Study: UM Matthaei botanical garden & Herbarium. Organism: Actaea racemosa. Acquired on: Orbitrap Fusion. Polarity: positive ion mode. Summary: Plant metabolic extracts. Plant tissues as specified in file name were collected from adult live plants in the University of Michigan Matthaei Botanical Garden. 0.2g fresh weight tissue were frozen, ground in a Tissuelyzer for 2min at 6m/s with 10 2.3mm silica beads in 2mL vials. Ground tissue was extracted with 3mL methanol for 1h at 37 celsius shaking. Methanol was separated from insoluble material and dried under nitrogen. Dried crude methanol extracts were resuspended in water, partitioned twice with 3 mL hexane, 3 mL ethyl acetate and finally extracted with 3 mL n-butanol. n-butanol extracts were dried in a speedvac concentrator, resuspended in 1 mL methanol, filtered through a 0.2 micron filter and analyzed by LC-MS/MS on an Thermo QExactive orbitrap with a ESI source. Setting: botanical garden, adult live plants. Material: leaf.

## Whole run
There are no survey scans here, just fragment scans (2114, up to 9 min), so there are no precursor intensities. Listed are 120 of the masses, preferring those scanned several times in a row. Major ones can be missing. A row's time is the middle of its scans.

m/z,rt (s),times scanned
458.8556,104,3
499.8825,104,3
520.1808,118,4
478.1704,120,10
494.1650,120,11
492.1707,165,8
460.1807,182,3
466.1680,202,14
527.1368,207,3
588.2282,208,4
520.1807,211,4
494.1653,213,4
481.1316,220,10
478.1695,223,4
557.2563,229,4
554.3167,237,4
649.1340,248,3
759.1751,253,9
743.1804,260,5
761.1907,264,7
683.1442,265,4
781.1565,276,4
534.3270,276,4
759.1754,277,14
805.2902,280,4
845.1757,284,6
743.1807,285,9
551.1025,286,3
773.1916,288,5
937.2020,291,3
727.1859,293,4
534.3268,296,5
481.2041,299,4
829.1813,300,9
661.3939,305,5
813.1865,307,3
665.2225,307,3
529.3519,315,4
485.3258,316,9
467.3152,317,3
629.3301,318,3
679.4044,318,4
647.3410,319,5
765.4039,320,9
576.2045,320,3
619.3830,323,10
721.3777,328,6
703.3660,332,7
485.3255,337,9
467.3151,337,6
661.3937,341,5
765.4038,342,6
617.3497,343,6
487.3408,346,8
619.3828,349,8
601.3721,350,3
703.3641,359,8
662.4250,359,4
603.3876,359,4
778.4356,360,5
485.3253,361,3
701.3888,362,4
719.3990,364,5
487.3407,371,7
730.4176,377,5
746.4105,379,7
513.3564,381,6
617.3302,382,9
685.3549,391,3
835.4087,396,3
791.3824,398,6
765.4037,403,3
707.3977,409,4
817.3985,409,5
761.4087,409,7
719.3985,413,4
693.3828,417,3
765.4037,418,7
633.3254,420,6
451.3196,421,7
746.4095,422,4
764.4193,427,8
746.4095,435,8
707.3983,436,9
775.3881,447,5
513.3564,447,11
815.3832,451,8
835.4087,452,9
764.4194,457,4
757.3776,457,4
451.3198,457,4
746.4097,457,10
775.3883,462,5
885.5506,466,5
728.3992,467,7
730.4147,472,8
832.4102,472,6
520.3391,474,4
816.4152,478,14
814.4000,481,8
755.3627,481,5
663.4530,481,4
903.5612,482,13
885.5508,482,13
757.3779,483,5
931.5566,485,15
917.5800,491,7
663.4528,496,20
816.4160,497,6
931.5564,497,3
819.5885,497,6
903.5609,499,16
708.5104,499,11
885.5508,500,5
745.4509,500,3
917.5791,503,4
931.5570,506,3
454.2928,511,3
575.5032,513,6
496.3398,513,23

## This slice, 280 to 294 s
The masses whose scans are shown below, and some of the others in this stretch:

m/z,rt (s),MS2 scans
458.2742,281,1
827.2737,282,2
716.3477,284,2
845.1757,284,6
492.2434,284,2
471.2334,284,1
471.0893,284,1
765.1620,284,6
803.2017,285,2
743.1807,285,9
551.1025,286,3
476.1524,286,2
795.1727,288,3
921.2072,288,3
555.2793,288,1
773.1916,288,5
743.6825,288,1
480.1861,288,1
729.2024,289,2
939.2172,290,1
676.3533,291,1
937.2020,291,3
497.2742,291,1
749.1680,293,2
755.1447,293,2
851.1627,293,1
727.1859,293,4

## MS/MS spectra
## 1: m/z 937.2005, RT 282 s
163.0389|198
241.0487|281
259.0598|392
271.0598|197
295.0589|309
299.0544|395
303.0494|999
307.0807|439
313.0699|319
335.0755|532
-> Tentative composition C42H42NaO23+. This ion alone may not settle the call. Confidence 0.60.
Peak assignments:
271.0598: C15H11O5+
259.0598: C14H11O5+
241.0487: C14H9O4+
163.0389: C9H7O3+

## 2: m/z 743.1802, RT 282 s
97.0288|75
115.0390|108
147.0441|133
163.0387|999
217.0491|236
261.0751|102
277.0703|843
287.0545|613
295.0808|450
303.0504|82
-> Composition C35H35O18+; not identified further. Confidence 1.00. Likely class: Flavonoids.
Peak assignments:
303.0504: C15H11O7+
295.0808: C14H15O7+
287.0545: C15H11O6+
277.0703: C14H13O6+
261.0751: C14H13O5+
217.0491: C12H9O4+
163.0387: C9H7O3+
147.0441: C9H7O2+
115.0390: C5H7O3+
97.0288: C5H5O2+

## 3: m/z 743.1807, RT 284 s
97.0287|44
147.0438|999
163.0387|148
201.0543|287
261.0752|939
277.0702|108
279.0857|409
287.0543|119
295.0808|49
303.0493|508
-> Composition C35H35O18+; not identified further. Confidence 1.00. Likely class: Flavonoids.
Peak assignments:
303.0493: C15H11O7+
295.0808: C14H15O7+
287.0543: C15H11O6+
279.0857: C14H15O6+
277.0702: C14H13O6+
261.0752: C14H13O5+
201.0543: C12H9O3+
163.0387: C9H7O3+
147.0438: C9H7O2+
97.0287: C5H5O2+

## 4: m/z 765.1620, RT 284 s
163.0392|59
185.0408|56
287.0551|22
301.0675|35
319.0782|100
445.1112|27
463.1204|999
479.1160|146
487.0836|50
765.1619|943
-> Likely formula C35H34O18 ([M+Na]+, ion C35H34NaO18+). Confidence 0.95. Likely class: Flavonoids.
Peak assignments:
765.1619: C35H34NaO18+ precursor
487.0836: C21H20NaO12+
479.1160: C20H24NaO12+
319.0782: C14H16NaO7+
163.0392: C9H7O3+

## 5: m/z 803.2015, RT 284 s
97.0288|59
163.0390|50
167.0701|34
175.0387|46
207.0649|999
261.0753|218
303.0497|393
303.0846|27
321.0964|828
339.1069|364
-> Composition C37H39O20+; not identified further. Confidence 1.00. Likely class: Flavonoids.
Peak assignments:
339.1069: C16H19O8+
321.0964: C16H17O7+
303.0497: C15H11O7+
261.0753: C14H13O5+
207.0649: C11H11O4+
175.0387: C10H7O3+
163.0390: C9H7O3+
97.0288: C5H5O2+

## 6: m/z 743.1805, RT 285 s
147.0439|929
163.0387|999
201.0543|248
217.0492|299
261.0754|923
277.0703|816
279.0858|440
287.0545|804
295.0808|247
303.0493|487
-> Appears at about the same time as scan 4, and the two masses fit one molecule, C35H34O18, as [M+Na]+ there and [M+H]+ here. The ion is then C35H35O18+.
Peak assignments:
303.0493: C15H11O7+
295.0808: C14H15O7+
287.0545: C15H11O6+
279.0858: C14H15O6+
277.0703: C14H13O6+
261.0754: C14H13O5+
217.0492: C12H9O4+
201.0543: C12H9O3+
163.0387: C9H7O3+
147.0439: C9H7O2+

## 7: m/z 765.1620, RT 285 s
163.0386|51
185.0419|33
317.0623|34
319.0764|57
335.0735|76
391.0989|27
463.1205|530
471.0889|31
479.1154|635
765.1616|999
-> Likely formula C35H34O18 ([M+Na]+, ion C35H34NaO18+). Confidence 0.93. Likely class: Flavonoids.
Peak assignments:
765.1616: C35H34NaO18+ precursor
471.0889: C21H20NaO11+
335.0735: C14H16NaO8+
317.0623: C14H14NaO7+
185.0419: C6H10NaO5+
163.0386: C9H7O3+

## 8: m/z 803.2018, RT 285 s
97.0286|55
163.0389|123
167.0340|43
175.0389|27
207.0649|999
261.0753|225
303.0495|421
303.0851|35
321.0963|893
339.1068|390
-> Composition C37H39O20+; not identified further. Confidence 1.00. Likely class: Flavonoids.
Peak assignments:
339.1068: C16H19O8+
321.0963: C16H17O7+
303.0495: C15H11O7+
261.0753: C14H13O5+
207.0649: C11H11O4+
167.0340: C8H7O4+
163.0389: C9H7O3+
97.0286: C5H5O2+

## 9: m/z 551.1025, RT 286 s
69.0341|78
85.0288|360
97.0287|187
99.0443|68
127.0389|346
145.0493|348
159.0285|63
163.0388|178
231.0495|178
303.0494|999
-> [M+H]+, C24H22O15, O=C(O)CC(=O)OCC1OC(Oc2c(-c3ccc(O)c(O)c3)oc3cc(O)cc(O)c3c2=O)C(O)C(O)C1O, Quercetin 3-O-malonylglucoside [level 2] Regioisomers cannot be ruled out by MS2.
Peak assignments:
303.0494: C15H11O7+
231.0495: C9H11O7+
159.0285: C6H7O5+
145.0493: C6H9O4+
127.0389: C6H7O3+
99.0443: C5H7O2+
97.0287: C5H5O2+
85.0288: C4H5O2+
69.0341: C4H5O+

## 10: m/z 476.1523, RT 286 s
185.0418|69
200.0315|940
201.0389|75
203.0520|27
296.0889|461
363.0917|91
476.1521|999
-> Neutral losses: C6H12O6 to 296.0889. Formula candidates: C21H27NNaO10+ 0.64. Top candidate: [M+Na]+ of C21H27NO10. Assuming C21H27NNaO10+: assigned product ions: 296.0889 C15H15NNaO4+, 201.0389 C8H9O6+, 200.0315 C9H7NNaO3+, 185.0418 C6H10NaO5+.

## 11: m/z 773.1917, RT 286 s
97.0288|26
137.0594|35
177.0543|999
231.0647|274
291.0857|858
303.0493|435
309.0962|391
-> Composition C36H37O19+; not identified further. Confidence 1.00. Likely class: Flavonoids.
Peak assignments:
309.0962: C15H17O7+
303.0493: C15H11O7+
291.0857: C15H15O6+
231.0647: C13H11O4+
177.0543: C10H9O3+

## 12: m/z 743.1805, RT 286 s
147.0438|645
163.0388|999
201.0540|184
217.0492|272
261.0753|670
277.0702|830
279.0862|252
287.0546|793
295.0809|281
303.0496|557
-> Comes out with scan 4, and together they fit one molecule, C35H34O18, as [M+Na]+ there and [M+H]+ here. [M+H]+ of C35H34O18; a weak lead is O=C(C=Cc1ccc(O)c(O)c1)OC1C(OC2C(Oc3c(-c4ccc(O)cc4)oc4cc(O)cc(O)c4c3=O)OC(CO)C(O)C2O)OCC(O)C1O or something close to it. Confidence 0.52. Likely class: Flavonoids.
Peak assignments:
303.0496: C15H11O7+
295.0809: C14H15O7+
287.0546: C15H11O6+
279.0862: C14H15O6+
277.0702: C14H13O6+
261.0753: C14H13O5+
217.0492: C12H9O4+
201.0540: C12H9O3+
163.0388: C9H7O3+
147.0438: C9H7O2+
Chance of each structure for C35H34O18 [M+H]+:
O=C(C=Cc1ccc(O)c(O)c1)OC1C(OC2C(Oc3c(-c4ccc(O)cc4)oc4cc(O)cc(O)c4c3=O)OC(CO)C(O)C2O)OCC(O)C1O 43%
O=C(C=Cc1ccc(O)c(O)c1)OC1C(OCC2OC(Oc3c(-c4ccc(O)cc4)oc4cc(O)cc(O)c4c3=O)C(O)C(O)C2O)OCC(O)C1O (in silico) 3%
none of these 54%

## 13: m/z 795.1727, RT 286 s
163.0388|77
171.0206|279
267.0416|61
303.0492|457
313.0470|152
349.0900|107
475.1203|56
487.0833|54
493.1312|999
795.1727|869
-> Likely formula C36H36O19 ([M+Na]+, ion C36H36NaO19+). Confidence 0.96. Likely class: Flavonoids.
Peak assignments:
795.1727: C36H36NaO19+ precursor
487.0833: C21H20NaO12+
475.1203: C21H24NaO11+
349.0900: C15H18NaO8+
313.0470: C18H10NaO4+
163.0388: C9H7O3+
Chance of each structure for C36H36O19 [M+Na]+:
CC1OC(OCC2OC(Oc3c(-c4ccc(O)c(O)c4)oc4cc(O)cc(O)c4c3=O)C(O)C(O)C2O)C(O)C(O)C1OC(=O)C=Cc1ccc(O)c(O)c1 6%
CC1OC(OCC2OC(Oc3c(-c4ccc(O)c(O)c4)oc4cc(O)cc(O)c4c3=O)C(O)C(O)C2O)C(OC(=O)C=Cc2ccc(O)c(O)c2)C(O)C1O 4%
CC1OC(OCC2OC(Oc3cc4c(=O)cc(O)cc-4oc3-c3cc(O)c(O)c(O)c3)C(O)C(O)C2O)C(O)C(O)C1OC(=O)C=Cc1ccc(O)c(O)c1 (in silico) 3%
none of these 87%

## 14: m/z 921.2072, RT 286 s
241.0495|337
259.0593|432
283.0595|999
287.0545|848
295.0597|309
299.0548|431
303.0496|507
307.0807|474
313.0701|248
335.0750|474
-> Tentative composition C44H41O22+. Confidence 0.63.
Peak assignments:
335.0750: C16H15O8+
313.0701: C17H13O6+
307.0807: C15H15O7+
303.0496: C15H11O7+
299.0548: C16H11O6+
295.0597: C17H11O5+
287.0545: C15H11O6+
283.0595: C16H11O5+
259.0593: C14H11O5+
241.0495: C14H9O4+

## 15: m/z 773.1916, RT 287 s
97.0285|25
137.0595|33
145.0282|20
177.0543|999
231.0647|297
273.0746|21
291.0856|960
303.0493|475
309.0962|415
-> Comes out with scan 13, and the two masses fit one molecule, C36H36O19, as [M+Na]+ there and [M+H]+ here. That would make the ion C36H37O19+.
Peak assignments:
309.0962: C15H17O7+
303.0493: C15H11O7+
291.0856: C15H15O6+
231.0647: C13H11O4+
177.0543: C10H9O3+

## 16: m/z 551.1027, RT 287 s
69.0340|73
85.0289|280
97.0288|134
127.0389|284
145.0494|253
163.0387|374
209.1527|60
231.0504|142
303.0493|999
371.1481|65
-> Formula C24H22O15, ion [M+H]+. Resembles Quercetin 3-O-malonylglucoside (OC1C(Oc2c(-c3ccc(O)c(O)c3)oc3cc(O)cc(O)c3c2=O)OC(COC(=O)CC(=O)O)C(O)C1O) but not peak for peak; possibly an isomer.
Peak assignments:
303.0493: C15H11O7+
231.0504: C9H11O7+
145.0494: C6H9O4+
127.0389: C6H7O3+
97.0288: C5H5O2+
85.0289: C4H5O2+
69.0340: C4H5O+

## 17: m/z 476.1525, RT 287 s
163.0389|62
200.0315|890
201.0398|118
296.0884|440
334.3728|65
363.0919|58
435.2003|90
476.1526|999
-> Neutral losses: C6H12O6 to 296.0884. Formula candidates: C21H27NNaO10+ 0.32; C16H31NO13P+ 0.12.

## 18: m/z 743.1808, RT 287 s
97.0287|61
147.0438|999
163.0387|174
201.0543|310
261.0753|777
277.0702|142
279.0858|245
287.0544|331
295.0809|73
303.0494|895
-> Comes out with scan 4, and the two masses fit one molecule, C35H34O18, as [M+Na]+ there and [M+H]+ here. The ion is then C35H35O18+.
Peak assignments:
303.0494: C15H11O7+
295.0809: C14H15O7+
287.0544: C15H11O6+
279.0858: C14H15O6+
277.0702: C14H13O6+
261.0753: C14H13O5+
201.0543: C12H9O3+
163.0387: C9H7O3+
147.0438: C9H7O2+
97.0287: C5H5O2+

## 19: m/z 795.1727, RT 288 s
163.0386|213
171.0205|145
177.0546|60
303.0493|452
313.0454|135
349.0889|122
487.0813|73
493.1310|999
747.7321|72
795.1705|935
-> Likely formula C36H36O19 ([M+Na]+, ion C36H36NaO19+). Confidence 0.94. Likely class: Flavonoids.
Peak assignments:
795.1705: C36H36NaO19+ precursor
349.0889: C15H18NaO8+
177.0546: C10H9O3+
163.0386: C9H7O3+
Chance of each structure for C36H36O19 [M+Na]+:
CC1OC(OCC2OC(Oc3c(-c4ccc(O)c(O)c4)oc4cc(O)cc(O)c4c3=O)C(O)C(O)C2O)C(O)C(O)C1OC(=O)C=Cc1ccc(O)c(O)c1 6%
CC1OC(OCC2OC(Oc3c(-c4ccc(O)c(O)c4)oc4cc(O)cc(O)c4c3=O)C(O)C(O)C2O)C(OC(=O)C=Cc2ccc(O)c(O)c2)C(O)C1O 4%
CC1OC(OCC2OC(Oc3cc4c(=O)cc(O)cc-4oc3-c3cc(O)c(O)c(O)c3)C(O)C(O)C2O)C(O)C(O)C1OC(=O)C=Cc1ccc(O)c(O)c1 (in silico) 3%
none of these 87%

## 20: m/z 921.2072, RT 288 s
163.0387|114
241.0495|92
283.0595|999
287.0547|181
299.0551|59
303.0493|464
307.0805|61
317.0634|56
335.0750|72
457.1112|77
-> Tentative composition C44H41O22+. Confidence 0.78.
Peak assignments:
457.1112: C23H21O10+
335.0750: C16H15O8+
307.0805: C15H15O7+
303.0493: C15H11O7+
299.0551: C16H11O6+
287.0547: C15H11O6+
283.0595: C16H11O5+
241.0495: C14H9O4+
163.0387: C9H7O3+

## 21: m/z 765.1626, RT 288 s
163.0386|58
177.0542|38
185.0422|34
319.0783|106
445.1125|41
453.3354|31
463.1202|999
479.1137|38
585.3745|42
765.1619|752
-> Appears at about the same time as scan 12, and together they fit one molecule, C35H34O18, as [M+H]+ there and [M+Na]+ here. So this ion is probably C35H34NaO18+.
Peak assignments:
765.1619: C35H34NaO18+ precursor
319.0783: C14H16NaO7+
163.0386: C9H7O3+

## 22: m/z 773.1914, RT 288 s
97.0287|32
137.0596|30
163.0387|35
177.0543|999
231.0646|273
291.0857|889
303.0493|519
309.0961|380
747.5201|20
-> Comes out with scan 13, and the two masses fit one molecule, C36H36O19, as [M+Na]+ there and [M+H]+ here. So this ion is probably C36H37O19+.
Peak assignments:
309.0961: C15H17O7+
303.0493: C15H11O7+
291.0857: C15H15O6+
231.0646: C13H11O4+
177.0543: C10H9O3+

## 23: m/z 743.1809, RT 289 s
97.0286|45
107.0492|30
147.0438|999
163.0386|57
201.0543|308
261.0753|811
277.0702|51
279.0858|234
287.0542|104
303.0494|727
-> Comes out with scan 4, and together they fit one molecule, C35H34O18, as [M+Na]+ there and [M+H]+ here. The ion is then C35H35O18+.
Peak assignments:
303.0494: C15H11O7+
287.0542: C15H11O6+
279.0858: C14H15O6+
277.0702: C14H13O6+
261.0753: C14H13O5+
201.0543: C12H9O3+
163.0386: C9H7O3+
147.0438: C9H7O2+
97.0286: C5H5O2+

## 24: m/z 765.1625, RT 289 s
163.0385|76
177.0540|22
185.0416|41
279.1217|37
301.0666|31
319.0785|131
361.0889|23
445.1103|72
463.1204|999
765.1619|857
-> Elutes with scan 12, and the two masses fit one molecule, C35H34O18, as [M+H]+ there and [M+Na]+ here. So this ion is probably C35H34NaO18+.
Peak assignments:
765.1619: C35H34NaO18+ precursor
445.1103: C20H22NaO10+
319.0785: C14H16NaO7+
185.0416: C6H10NaO5+
163.0385: C9H7O3+

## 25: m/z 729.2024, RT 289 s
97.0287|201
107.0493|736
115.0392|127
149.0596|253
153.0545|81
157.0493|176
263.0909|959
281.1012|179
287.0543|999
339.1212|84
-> Composition C35H37O17+; not identified further. Confidence 0.93. Likely class: Flavonoids.
Peak assignments:
339.1212: C20H19O5+
287.0543: C15H11O6+
281.1012: C14H17O6+
263.0909: C14H15O5+
157.0493: C7H9O4+
153.0545: C8H9O3+
149.0596: C9H9O2+
115.0392: C5H7O3+
107.0493: C7H7O+
97.0287: C5H5O2+

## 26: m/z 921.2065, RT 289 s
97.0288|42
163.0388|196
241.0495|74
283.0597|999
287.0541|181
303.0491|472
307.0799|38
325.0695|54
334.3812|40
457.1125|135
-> Likely formula C44H40O22 ([M+H]+, ion C44H41O22+). Confidence 0.70.
Peak assignments:
457.1125: C23H21O10+
325.0695: C18H13O6+
303.0491: C15H11O7+
287.0541: C15H11O6+
283.0597: C16H11O5+
241.0495: C14H9O4+
163.0388: C9H7O3+
97.0288: C5H5O2+

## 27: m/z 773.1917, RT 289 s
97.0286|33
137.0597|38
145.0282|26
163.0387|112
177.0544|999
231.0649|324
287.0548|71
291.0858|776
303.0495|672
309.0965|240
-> Elutes with scan 13, and together they fit one molecule, C36H36O19, as [M+Na]+ there and [M+H]+ here. So this ion is probably C36H37O19+.
Peak assignments:
309.0965: C15H17O7+
303.0495: C15H11O7+
291.0858: C15H15O6+
287.0548: C15H11O6+
231.0649: C13H11O4+
177.0544: C10H9O3+
163.0387: C9H7O3+

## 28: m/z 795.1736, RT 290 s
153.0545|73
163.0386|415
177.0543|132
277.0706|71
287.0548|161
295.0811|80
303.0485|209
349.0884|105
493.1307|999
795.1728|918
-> Likely formula C36H36O19 ([M+Na]+, ion C36H36NaO19+). Confidence 0.93. Likely class: Flavonoids.
Peak assignments:
795.1728: C36H36NaO19+ precursor
349.0884: C15H18NaO8+
303.0485: C13H12NaO7+
295.0811: C14H15O7+
287.0548: C15H11O6+
277.0706: C14H13O6+
177.0543: C10H9O3+
163.0386: C9H7O3+
153.0545: C8H9O3+
Chance of each structure for C36H36O19 [M+Na]+:
CC1OC(OCC2OC(Oc3c(-c4ccc(O)c(O)c4)oc4cc(O)cc(O)c4c3=O)C(O)C(O)C2O)C(O)C(O)C1OC(=O)C=Cc1ccc(O)c(O)c1 6%
CC1OC(OCC2OC(Oc3c(-c4ccc(O)c(O)c4)oc4cc(O)cc(O)c4c3=O)C(O)C(O)C2O)C(OC(=O)C=Cc2ccc(O)c(O)c2)C(O)C1O 4%
CC1OC(OCC2OC(Oc3cc4c(=O)cc(O)cc-4oc3-c3cc(O)c(O)c(O)c3)C(O)C(O)C2O)C(O)C(O)C1OC(=O)C=Cc1ccc(O)c(O)c1 (in silico) 3%
none of these 87%

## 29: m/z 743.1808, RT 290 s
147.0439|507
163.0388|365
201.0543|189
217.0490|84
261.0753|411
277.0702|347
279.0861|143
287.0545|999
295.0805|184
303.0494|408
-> Elutes with scan 4, and together they fit one molecule, C35H34O18, as [M+Na]+ there and [M+H]+ here. That would make the ion C35H35O18+.
Peak assignments:
303.0494: C15H11O7+
295.0805: C14H15O7+
287.0545: C15H11O6+
279.0861: C14H15O6+
277.0702: C14H13O6+
261.0753: C14H13O5+
217.0490: C12H9O4+
201.0543: C12H9O3+
163.0388: C9H7O3+
147.0439: C9H7O2+

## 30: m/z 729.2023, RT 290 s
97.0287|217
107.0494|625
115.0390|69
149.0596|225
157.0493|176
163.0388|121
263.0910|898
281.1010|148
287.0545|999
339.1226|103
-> Likely formula C35H36O17 ([M+H]+, ion C35H37O17+). Confidence 0.89. Likely class: Flavonoids.
Peak assignments:
339.1226: C20H19O5+
287.0545: C15H11O6+
281.1010: C14H17O6+
263.0910: C14H15O5+
163.0388: C9H7O3+
157.0493: C7H9O4+
149.0596: C9H9O2+
115.0390: C5H7O3+
107.0494: C7H7O+
97.0287: C5H5O2+
Chance of each structure for C35H36O17 [M+H]+:
O=C(CCc1ccc(O)cc1)OC1C(OC2C(Oc3c(-c4ccc(O)cc4)oc4cc(O)cc(O)c4c3=O)OC(CO)C(O)C2O)OCC(O)C1O (in silico) 10%
none of these 90%

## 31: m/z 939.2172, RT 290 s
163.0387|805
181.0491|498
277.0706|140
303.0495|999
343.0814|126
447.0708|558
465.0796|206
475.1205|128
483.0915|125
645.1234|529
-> Tentative composition C44H43O23+. This ion alone may not settle the call. Confidence 0.69.
Peak assignments:
645.1234: C33H25O14+
483.0915: C24H19O11+
475.1205: C30H19O6+
465.0796: C24H17O10+
447.0708: C24H15O9+
343.0814: C18H15O7+
303.0495: C15H11O7+
277.0706: C14H13O6+
181.0491: C9H9O4+
163.0387: C9H7O3+

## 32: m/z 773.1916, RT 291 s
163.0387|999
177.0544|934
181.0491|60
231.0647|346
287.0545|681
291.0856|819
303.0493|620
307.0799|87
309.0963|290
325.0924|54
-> Appears at about the same time as scan 13, and together they fit one molecule, C36H36O19, as [M+Na]+ there and [M+H]+ here. The ion is then C36H37O19+.
Peak assignments:
325.0924: C15H17O8+
309.0963: C15H17O7+
307.0799: C15H15O7+
303.0493: C15H11O7+
291.0856: C15H15O6+
287.0545: C15H11O6+
231.0647: C13H11O4+
181.0491: C9H9O4+
177.0544: C10H9O3+
163.0387: C9H7O3+

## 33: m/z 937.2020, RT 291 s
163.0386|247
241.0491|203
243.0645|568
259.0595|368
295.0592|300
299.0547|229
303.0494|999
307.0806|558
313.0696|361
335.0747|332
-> Tentative composition C42H42NaO23+. This ion alone may not settle the call. Confidence 0.55.
Peak assignments:
335.0747: C14H16NaO8+
299.0547: C16H11O6+
259.0595: C14H11O5+
243.0645: C14H11O4+
241.0491: C14H9O4+
163.0386: C9H7O3+

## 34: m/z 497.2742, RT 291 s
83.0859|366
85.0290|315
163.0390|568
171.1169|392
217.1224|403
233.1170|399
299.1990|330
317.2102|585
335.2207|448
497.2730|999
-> Composition C26H41O9+; not identified further. Confidence 0.90.
Peak assignments:
497.2730: C26H41O9+ precursor
335.2207: C20H31O4+
317.2102: C20H29O3+
233.1170: C14H17O3+
217.1224: C14H17O2+
171.1169: C13H15+
163.0390: C9H7O3+
85.0290: C4H5O2+
83.0859: C6H11+

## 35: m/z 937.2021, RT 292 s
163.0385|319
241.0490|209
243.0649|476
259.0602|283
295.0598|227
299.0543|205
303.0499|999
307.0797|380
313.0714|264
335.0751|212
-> Unassigned.

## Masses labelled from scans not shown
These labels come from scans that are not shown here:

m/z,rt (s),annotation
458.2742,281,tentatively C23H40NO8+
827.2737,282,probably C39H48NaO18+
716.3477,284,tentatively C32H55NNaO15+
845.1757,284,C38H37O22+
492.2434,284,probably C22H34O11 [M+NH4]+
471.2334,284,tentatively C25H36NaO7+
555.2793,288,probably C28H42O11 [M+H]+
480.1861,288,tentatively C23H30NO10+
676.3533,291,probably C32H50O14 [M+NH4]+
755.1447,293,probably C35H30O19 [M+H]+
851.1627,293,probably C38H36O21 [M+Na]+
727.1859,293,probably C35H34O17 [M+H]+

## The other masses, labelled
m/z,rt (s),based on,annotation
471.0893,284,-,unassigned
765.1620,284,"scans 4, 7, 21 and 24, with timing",probably [M+Na]+ of the molecule that gives 743.1807 (C35H34O18)
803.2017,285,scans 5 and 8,C37H39O20+
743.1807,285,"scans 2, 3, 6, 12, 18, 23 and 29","tentatively O=C(C=Cc1ccc(O)c(O)c1)OC1C(OC2C(Oc3c(-c4ccc(O)cc4)oc4cc(O)cc(O)c4c3=O)OC(CO)C(O)C2O)OCC(O)C1O or an isomer, C35H34O18 [M+H]+"
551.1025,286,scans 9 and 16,"putatively Quercetin 3-O-malonylglucoside or an isomer, C24H22O15 [M+H]+"
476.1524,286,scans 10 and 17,unassigned
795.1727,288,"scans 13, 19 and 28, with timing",probably [M+Na]+ of the molecule that gives 773.1916 (C36H36O19)
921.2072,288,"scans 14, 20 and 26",probably C44H40O22 [M+H]+
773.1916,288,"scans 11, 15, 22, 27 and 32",probably C36H36O19 [M+H]+
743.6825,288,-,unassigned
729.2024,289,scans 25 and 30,probably C35H36O17 [M+H]+
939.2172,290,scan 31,tentatively C44H43O23+
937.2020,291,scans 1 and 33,tentatively C42H42NaO23+
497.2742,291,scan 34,C26H41O9+
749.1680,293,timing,probably [M+Na]+ of the molecule that gives 727.1859 (C35H34O17)

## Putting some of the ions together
- At 285 s, 2 masses probably come from one molecule, tentatively O=C(C=Cc1ccc(O)c(O)c1)OC1C(OC2C(Oc3c(-c4ccc(O)cc4)oc4cc(O)cc(O)c4c3=O)OC(CO)C(O)C2O)OCC(O)C1O or an isomer (C35H34O18): 743.1807 [M+H]+ and 765.1620 [M+Na]+.
- At 288 s, 2 masses probably come from one molecule, C36H36O19: 773.1916 [M+H]+ and 795.1727 [M+Na]+.
- At 293 s, 2 masses probably come from one molecule, C35H34O17: 727.1859 [M+H]+ and 749.1680 [M+Na]+.